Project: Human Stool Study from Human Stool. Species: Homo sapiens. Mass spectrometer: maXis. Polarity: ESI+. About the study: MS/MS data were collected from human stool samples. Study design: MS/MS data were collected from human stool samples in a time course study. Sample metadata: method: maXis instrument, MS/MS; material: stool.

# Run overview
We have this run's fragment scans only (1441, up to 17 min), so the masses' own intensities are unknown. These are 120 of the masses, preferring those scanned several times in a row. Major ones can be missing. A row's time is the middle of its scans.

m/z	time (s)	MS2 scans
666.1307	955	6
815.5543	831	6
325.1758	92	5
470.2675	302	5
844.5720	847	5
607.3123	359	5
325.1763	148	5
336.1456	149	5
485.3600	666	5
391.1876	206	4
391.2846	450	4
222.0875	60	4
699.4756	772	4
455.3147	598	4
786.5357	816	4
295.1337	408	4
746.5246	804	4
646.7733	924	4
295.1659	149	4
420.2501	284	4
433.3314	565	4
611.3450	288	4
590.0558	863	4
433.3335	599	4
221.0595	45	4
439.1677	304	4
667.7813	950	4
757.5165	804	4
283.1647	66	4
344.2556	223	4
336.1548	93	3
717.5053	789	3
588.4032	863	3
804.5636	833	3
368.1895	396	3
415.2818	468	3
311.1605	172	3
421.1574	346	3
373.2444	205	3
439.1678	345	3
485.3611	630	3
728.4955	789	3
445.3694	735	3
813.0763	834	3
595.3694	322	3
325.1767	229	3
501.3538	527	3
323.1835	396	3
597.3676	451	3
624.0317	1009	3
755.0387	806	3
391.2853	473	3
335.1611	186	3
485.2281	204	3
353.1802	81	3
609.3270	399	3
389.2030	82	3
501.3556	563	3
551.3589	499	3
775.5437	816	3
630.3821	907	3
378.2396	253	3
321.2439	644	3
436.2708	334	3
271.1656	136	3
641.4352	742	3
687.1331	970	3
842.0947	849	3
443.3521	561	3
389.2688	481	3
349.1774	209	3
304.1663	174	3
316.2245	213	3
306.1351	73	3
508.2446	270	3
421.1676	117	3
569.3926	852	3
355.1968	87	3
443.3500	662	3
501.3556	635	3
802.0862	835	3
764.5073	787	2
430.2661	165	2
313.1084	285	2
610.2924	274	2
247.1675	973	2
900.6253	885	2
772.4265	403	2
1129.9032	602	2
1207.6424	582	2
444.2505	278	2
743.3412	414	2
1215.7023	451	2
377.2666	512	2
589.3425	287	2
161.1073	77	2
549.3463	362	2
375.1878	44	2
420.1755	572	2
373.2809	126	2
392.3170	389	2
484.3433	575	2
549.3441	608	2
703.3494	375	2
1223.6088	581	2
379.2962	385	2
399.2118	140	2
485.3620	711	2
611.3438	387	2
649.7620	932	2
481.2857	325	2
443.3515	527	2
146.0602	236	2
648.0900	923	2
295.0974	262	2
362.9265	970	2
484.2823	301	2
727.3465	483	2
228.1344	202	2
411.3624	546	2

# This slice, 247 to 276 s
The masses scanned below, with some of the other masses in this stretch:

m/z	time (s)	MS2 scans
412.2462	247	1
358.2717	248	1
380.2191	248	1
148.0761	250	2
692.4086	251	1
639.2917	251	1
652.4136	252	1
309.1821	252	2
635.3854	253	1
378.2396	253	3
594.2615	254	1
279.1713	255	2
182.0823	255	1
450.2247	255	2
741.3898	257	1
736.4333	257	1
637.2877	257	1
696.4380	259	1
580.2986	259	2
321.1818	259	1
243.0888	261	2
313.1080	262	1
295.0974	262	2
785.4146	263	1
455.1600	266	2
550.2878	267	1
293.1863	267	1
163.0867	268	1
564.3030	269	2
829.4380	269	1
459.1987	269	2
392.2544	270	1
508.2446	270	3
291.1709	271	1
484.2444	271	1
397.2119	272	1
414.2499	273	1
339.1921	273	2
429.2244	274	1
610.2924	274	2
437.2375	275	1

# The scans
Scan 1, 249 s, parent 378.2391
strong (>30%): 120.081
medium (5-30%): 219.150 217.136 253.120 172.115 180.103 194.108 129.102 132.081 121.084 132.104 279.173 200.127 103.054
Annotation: Tentative composition C20H32N3O4+.
Candidates for C20H31N3O4 [M+H]+, with the chance of each:
- 0.21 Phe-Val-Ile, CCC(C)C(NC(=O)C(NC(=O)C(N)Cc1ccccc1)C(C)C)C(=O)O
- 0.06 Val-Phe-Ile, CCC(C)C(NC(=O)C(Cc1ccccc1)NC(=O)C(N)C(C)C)C(=O)O
- 0.04 Phe-Val-Leu, CC(C)CC(NC(=O)C(NC(=O)C(N)Cc1ccccc1)C(C)C)C(=O)O
- 0.69 none of these
Fragment ions:
- 103.054: C8H7+
- 120.081: C8H10N+
- 129.102: C6H13N2O+
- 132.081: C9H10N+
- 180.103: C10H14NO2+
- 200.127: C10H18NO3+
- 219.150: C13H19N2O+
- 253.120: C12H17N2O4+

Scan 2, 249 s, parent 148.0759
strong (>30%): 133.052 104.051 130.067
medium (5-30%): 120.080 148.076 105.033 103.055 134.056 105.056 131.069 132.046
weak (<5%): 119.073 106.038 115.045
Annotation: Tentatively 3-methyl-2-oxindole, CC1C(O)=Nc2ccccc21 (C9H9NO, [M+H]+). Class: Indoles and derivatives.
Candidates for C9H9NO [M+H]+, with the chance of each:
- 0.63 3-methyl-2-oxindole, CC1C(O)=Nc2ccccc21
- 0.06 2-methyl-1H-indol-3-ol, Cc1[nH]c2ccccc2c1O
- 0.31 none of these
Fragment ions:
- 103.055: C8H7+
- 104.051: C7H6N+
- 105.033: C7H5O+
- 120.080: C8H10N+
- 133.052: C8H7NO+•
- 148.076: C9H10NO+ (precursor)

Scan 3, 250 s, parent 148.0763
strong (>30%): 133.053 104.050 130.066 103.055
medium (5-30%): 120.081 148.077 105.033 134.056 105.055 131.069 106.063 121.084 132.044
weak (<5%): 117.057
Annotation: Formula C9H9NO, ion [M+H]+. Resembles 3-methyl-2-oxindole (CC1C(=O)Nc2ccccc21) but not peak for peak; possibly an isomer. Could also be Cc1c(O)[nH]c2ccccc12. Class: Organoheterocyclic compounds > Indoles and derivatives.
Fragment ions:
- 104.050: C7H6N+
- 105.033: C7H5O+
- 120.081: C8H10N+
- 130.066: C9H8N+
- 133.053: C8H7NO+•
- 148.077: C9H10NO+ (precursor)

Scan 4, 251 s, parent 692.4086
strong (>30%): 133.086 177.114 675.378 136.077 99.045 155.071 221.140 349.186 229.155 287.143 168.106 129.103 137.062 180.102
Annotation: Tentative composition C30H62NO16+. This ion alone may not settle the call.
Fragment ions:
- 99.045: C5H7O2+
- 133.086: C6H13O3+
- 177.114: C11H15NO+•
- 180.102: C10H14NO2+
- 221.140: C13H19NO2+•
- 287.143: C21H19O+
- 349.186: C16H29O8+
- 675.378: C30H59O16+

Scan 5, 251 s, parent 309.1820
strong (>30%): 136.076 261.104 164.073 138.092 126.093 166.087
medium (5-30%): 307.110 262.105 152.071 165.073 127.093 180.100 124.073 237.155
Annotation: The ion is C16H25N2O4+. This scan alone may not settle the call. Some main peaks are unassigned, so the spectrum may be mixed.

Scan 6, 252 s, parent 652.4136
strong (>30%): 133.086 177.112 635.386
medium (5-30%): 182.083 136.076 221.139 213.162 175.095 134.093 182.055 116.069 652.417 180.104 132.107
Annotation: Tentative composition C28H62NO15+.
Fragment ions:
- 133.086: C6H13O3+
- 177.112: C8H17O4+
- 221.139: C10H21O5+
- 635.386: C28H59O15+
- 652.417: C28H62NO15+ (precursor)

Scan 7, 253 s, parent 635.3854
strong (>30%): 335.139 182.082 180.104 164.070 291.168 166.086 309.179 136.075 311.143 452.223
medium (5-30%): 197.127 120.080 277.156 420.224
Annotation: By mass alone: 120.080 C8H10N+. Often a marker: 120.080 (phenylalanine immonium); isomers are possible. No confident formula. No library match.

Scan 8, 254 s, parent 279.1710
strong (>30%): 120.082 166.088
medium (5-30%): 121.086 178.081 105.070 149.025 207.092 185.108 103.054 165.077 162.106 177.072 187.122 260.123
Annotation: Ion C15H23N2O3+, likely [M+H]+ of C15H22N2O3; structure open.

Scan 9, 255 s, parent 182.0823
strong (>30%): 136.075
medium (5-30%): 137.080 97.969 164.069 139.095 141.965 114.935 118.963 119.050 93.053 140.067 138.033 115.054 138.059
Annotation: The ion is C9H12NO3+. Possibly formed in the source.
Fragment ions:
- 119.050: C8H7O+
- 136.075: C8H10NO+

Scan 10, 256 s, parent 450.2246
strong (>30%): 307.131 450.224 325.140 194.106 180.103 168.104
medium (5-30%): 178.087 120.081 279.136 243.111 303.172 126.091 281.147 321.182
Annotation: Mass differences fit C5H7NO3 to 321.182. By mass alone: 120.081 C8H10N+. Often a marker: 120.081 (phenylalanine immonium); isomers are possible. No confident formula. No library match.

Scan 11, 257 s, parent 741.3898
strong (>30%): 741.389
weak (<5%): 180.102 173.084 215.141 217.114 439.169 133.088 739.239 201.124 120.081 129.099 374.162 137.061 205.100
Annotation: Formula only (level 4): C40H49FN8O5, [M+H]+.
Fragment ions:
- 173.084: C6H10FN4O+
- 201.124: C9H17N2O3+
- 205.100: C8H14FN2O3+
- 215.141: C8H16FN6+
- 741.389: C40H50FN8O5+ (precursor)

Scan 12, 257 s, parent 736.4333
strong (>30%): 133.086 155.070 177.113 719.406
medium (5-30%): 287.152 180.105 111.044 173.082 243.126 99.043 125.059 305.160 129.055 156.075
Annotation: Mass differences fit NH3 to 719.406. By mass alone: 129.055 C6H9O3+. No confident formula. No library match.

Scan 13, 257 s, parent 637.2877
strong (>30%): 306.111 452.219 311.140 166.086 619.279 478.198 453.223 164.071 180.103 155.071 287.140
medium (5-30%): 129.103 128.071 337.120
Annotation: Mass differences fit H2O to 619.279. By mass alone: 129.103 C6H13N2O+, 128.071 C6H10NO2+. Candidate ion formulas, none certain: C36H40F3N2O5+, score 0.39. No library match.

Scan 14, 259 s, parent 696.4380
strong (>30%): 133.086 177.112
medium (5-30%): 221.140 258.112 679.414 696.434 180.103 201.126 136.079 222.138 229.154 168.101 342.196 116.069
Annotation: Tentative composition C30H66NO16+.
Fragment ions:
- 133.086: C6H13O3+
- 168.101: C9H14NO2+
- 177.112: C8H17O4+
- 180.103: C10H14NO2+
- 221.140: C10H21O5+
- 258.112: C15H16NO3+
- 342.196: C25H26O+•
- 679.414: C30H63O16+
- 696.434: C30H66NO16+ (precursor)

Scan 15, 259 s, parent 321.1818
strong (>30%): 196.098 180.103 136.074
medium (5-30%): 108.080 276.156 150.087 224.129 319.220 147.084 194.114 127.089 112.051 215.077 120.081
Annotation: Tentative composition C17H25N2O4+.

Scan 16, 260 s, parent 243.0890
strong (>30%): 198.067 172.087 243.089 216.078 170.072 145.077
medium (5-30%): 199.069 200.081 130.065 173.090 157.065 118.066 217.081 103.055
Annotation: Neutral formula C12H10N4O2 ([M+H]+); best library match lumichrome, SMILES Cc1cc2nc3[nH]c(=O)[nH]c(=O)c3nc2cc1C. Belongs to Pteridines and derivatives.
Fragment ions:
- 103.055: C8H7+
- 118.066: C8H8N+
- 130.065: C9H8N+
- 145.077: C9H9N2+
- 170.072: C10H8N3+
- 172.087: C10H10N3+
- 198.067: C11H8N3O+
- 200.081: C11H10N3O+
- 216.078: C11H10N3O2+
- 243.089: C12H11N4O2+ (precursor)

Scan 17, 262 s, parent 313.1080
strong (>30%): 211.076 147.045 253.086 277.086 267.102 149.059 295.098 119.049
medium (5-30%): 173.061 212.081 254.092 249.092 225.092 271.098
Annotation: The ion is C18H17O5+.
Fragment ions:
- 119.049: C8H7O+
- 147.045: C9H7O2+
- 149.059: C9H9O2+
- 173.061: C11H9O2+
- 211.076: C14H11O2+
- 225.092: C15H13O2+
- 249.092: C17H13O2+
- 253.086: C16H13O3+
- 267.102: C17H15O3+
- 271.098: C16H15O4+
- 277.086: C18H13O3+
- 295.098: C18H15O4+

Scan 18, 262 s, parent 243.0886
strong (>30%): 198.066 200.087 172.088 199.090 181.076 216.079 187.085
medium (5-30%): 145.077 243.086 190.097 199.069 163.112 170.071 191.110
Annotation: Tentatively lumichrome, Cc1cc2nc3[nH]c(=O)[nH]c(=O)c3nc2cc1C (C12H10N4O2, [M+H]+).

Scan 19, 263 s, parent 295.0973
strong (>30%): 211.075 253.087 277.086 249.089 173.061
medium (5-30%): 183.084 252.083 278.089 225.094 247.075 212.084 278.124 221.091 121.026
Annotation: Ion C18H15O4+, likely [M+H]+ of C18H14O4; structure open. Some main peaks are unassigned, so the spectrum may be mixed.

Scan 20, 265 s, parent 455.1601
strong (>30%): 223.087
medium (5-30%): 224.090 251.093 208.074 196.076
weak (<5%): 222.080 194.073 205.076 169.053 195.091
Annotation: The ion is C22H24ClN6O3+. Class: Azoles.
Fragment ions:
- 196.076: C13H10NO+
- 208.074: C8H15ClNO3+

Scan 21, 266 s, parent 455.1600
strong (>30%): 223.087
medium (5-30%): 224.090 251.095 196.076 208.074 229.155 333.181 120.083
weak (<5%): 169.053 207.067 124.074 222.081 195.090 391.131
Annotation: Ion C22H24ClN6O3+, likely [M+H]+ of C22H23ClN6O3; structure open.
Fragment ions:
- 169.053: C8H10ClN2+
- 196.076: C13H10NO+
- 208.074: C8H15ClNO3+
- 251.095: C13H16ClN2O+
- 333.181: C19H21N6+

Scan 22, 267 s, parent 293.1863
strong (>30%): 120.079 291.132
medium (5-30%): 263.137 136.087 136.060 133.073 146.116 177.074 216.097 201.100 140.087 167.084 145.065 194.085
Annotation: Ion C16H25N2O3+, likely [M+H]+ of C16H24N2O3; structure open. Some main peaks are unassigned, so the spectrum may be mixed.

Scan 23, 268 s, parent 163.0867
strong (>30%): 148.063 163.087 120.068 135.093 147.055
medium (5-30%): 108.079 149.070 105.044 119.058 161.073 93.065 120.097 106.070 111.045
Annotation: By mass alone: 105.044 C6H5N2+. No confident formula. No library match.

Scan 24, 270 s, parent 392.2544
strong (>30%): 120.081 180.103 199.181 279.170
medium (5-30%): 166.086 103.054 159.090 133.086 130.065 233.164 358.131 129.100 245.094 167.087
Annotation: Tentative composition C21H34N3O4+.
Candidates for C21H33N3O4 [M+H]+, with the chance of each:
- 0.14 Leu-Leu-Phe, CC(C)CC(N)C(=O)NC(CC(C)C)C(=O)NC(Cc1ccccc1)C(=O)O
- 0.05 Leu-Phe-Leu, CC(C)CC(N)C(=O)NC(Cc1ccccc1)C(=O)NC(CC(C)C)C(=O)O
- 0.81 none of these
Fragment ions:
- 103.054: C8H7+
- 120.081: C8H10N+
- 130.065: C9H8N+
- 166.086: C9H12NO2+
- 180.103: C10H14NO2+
- 199.181: C11H23N2O+
- 233.164: C14H21N2O+
- 279.170: C15H23N2O3+

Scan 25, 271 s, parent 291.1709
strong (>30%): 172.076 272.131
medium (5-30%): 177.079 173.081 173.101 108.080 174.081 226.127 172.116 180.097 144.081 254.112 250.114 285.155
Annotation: Ion C16H23N2O3+, likely [M+H]+ of C16H22N2O3; structure open.
Fragment ions:
- 108.080: C7H10N+
- 144.081: C10H10N+
- 172.076: C11H10NO+
- 177.079: C10H11NO2+•

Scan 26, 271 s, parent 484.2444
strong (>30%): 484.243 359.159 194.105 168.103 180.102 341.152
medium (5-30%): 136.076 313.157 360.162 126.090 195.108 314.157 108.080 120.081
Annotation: Tentative composition C26H34N3O6+. This scan alone may not settle the call.
Fragment ions:
- 108.080: C7H10N+
- 120.081: C8H10N+
- 136.076: C8H10NO+
- 168.103: C9H14NO2+
- 180.102: C10H14NO2+
- 194.105: C10H14N2O2+•
- 359.159: C19H23N2O5+
- 484.243: C26H34N3O6+ (precursor)

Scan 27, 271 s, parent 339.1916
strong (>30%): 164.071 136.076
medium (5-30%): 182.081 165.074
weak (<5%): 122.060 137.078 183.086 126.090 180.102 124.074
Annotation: Tentative composition C17H27N2O5+. This ion alone may not settle the call.
Fragment ions:
- 122.060: C7H8NO+
- 136.076: C8H10NO+
- 164.071: C9H10NO2+
- 182.081: C9H12NO3+

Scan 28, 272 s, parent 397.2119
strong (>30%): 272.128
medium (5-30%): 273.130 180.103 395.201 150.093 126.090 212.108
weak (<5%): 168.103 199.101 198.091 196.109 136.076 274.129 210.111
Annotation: Tentative composition C23H29N2O4+.
Fragment ions:
- 136.076: C8H10NO+
- 168.103: C9H14NO2+
- 180.103: C10H14NO2+
- 198.091: C13H12NO+
- 212.108: C14H14NO+
- 272.128: C16H18NO3+

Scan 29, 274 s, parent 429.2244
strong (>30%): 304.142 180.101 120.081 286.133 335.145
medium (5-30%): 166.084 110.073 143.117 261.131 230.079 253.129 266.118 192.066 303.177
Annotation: Tentative composition C21H29N6O4+. This scan alone may not settle the call.
Fragment ions:
- 120.081: C8H10N+
- 143.117: C7H15N2O+
- 166.084: C7H10N4O+•
- 180.101: C10H14NO2+
- 192.066: C10H10NO3+
- 230.079: C11H10N4O2+•
- 253.129: C11H17N4O3+
- 261.131: C8H17N6O4+
- 266.118: C17H16NO2+
- 286.133: C19H16N3+
- 303.177: C11H23N6O4+
- 335.145: C14H19N6O4+

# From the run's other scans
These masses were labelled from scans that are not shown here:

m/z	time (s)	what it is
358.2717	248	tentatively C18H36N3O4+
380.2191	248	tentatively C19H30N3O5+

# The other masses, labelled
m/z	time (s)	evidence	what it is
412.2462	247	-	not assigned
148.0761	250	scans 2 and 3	tentatively 3-methyl-2-oxindole, C9H9NO [M+H]+
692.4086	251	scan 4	tentatively C30H62NO16+, in a PEG-type series, so probably a contaminant
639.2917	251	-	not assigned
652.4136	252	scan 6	tentatively C28H62NO15+, in a PEG-type series, so probably a contaminant
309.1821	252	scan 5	probably C16H25N2O4+ (the spectrum may be mixed)
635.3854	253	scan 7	not assigned
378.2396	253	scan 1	tentatively C20H32N3O4+
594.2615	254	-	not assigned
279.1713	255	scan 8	probably C15H22N2O3 [M+H]+
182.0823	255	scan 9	C9H12NO3+
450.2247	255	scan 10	not assigned
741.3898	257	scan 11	probably C40H49FN8O5 [M+H]+
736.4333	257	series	likely an ethoxylated polymer, one of a series 44.026 Da apart in neutral mass
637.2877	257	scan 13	not assigned
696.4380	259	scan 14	tentatively C30H66NO16+, in a PEG-type series, so probably a contaminant
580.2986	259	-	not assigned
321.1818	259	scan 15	tentatively C17H25N2O4+
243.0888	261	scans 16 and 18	putatively lumichrome, C12H10N4O2 [M+H]+
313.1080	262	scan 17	C18H17O5+
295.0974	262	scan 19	probably C18H14O4 [M+H]+ (the spectrum may be mixed)
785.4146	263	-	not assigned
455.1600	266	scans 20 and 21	probably C22H23ClN6O3 [M+H]+
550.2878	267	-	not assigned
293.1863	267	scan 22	probably C16H24N2O3 [M+H]+ (the spectrum may be mixed)
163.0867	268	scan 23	not assigned
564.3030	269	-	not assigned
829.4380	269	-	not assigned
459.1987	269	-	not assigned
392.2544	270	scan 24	tentatively C21H34N3O4+
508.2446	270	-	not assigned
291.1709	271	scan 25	probably C16H22N2O3 [M+H]+
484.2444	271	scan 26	tentatively C26H34N3O6+
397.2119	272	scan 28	tentatively C23H29N2O4+
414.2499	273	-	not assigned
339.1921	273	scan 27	tentatively C17H27N2O5+
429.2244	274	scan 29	tentatively C21H29N6O4+
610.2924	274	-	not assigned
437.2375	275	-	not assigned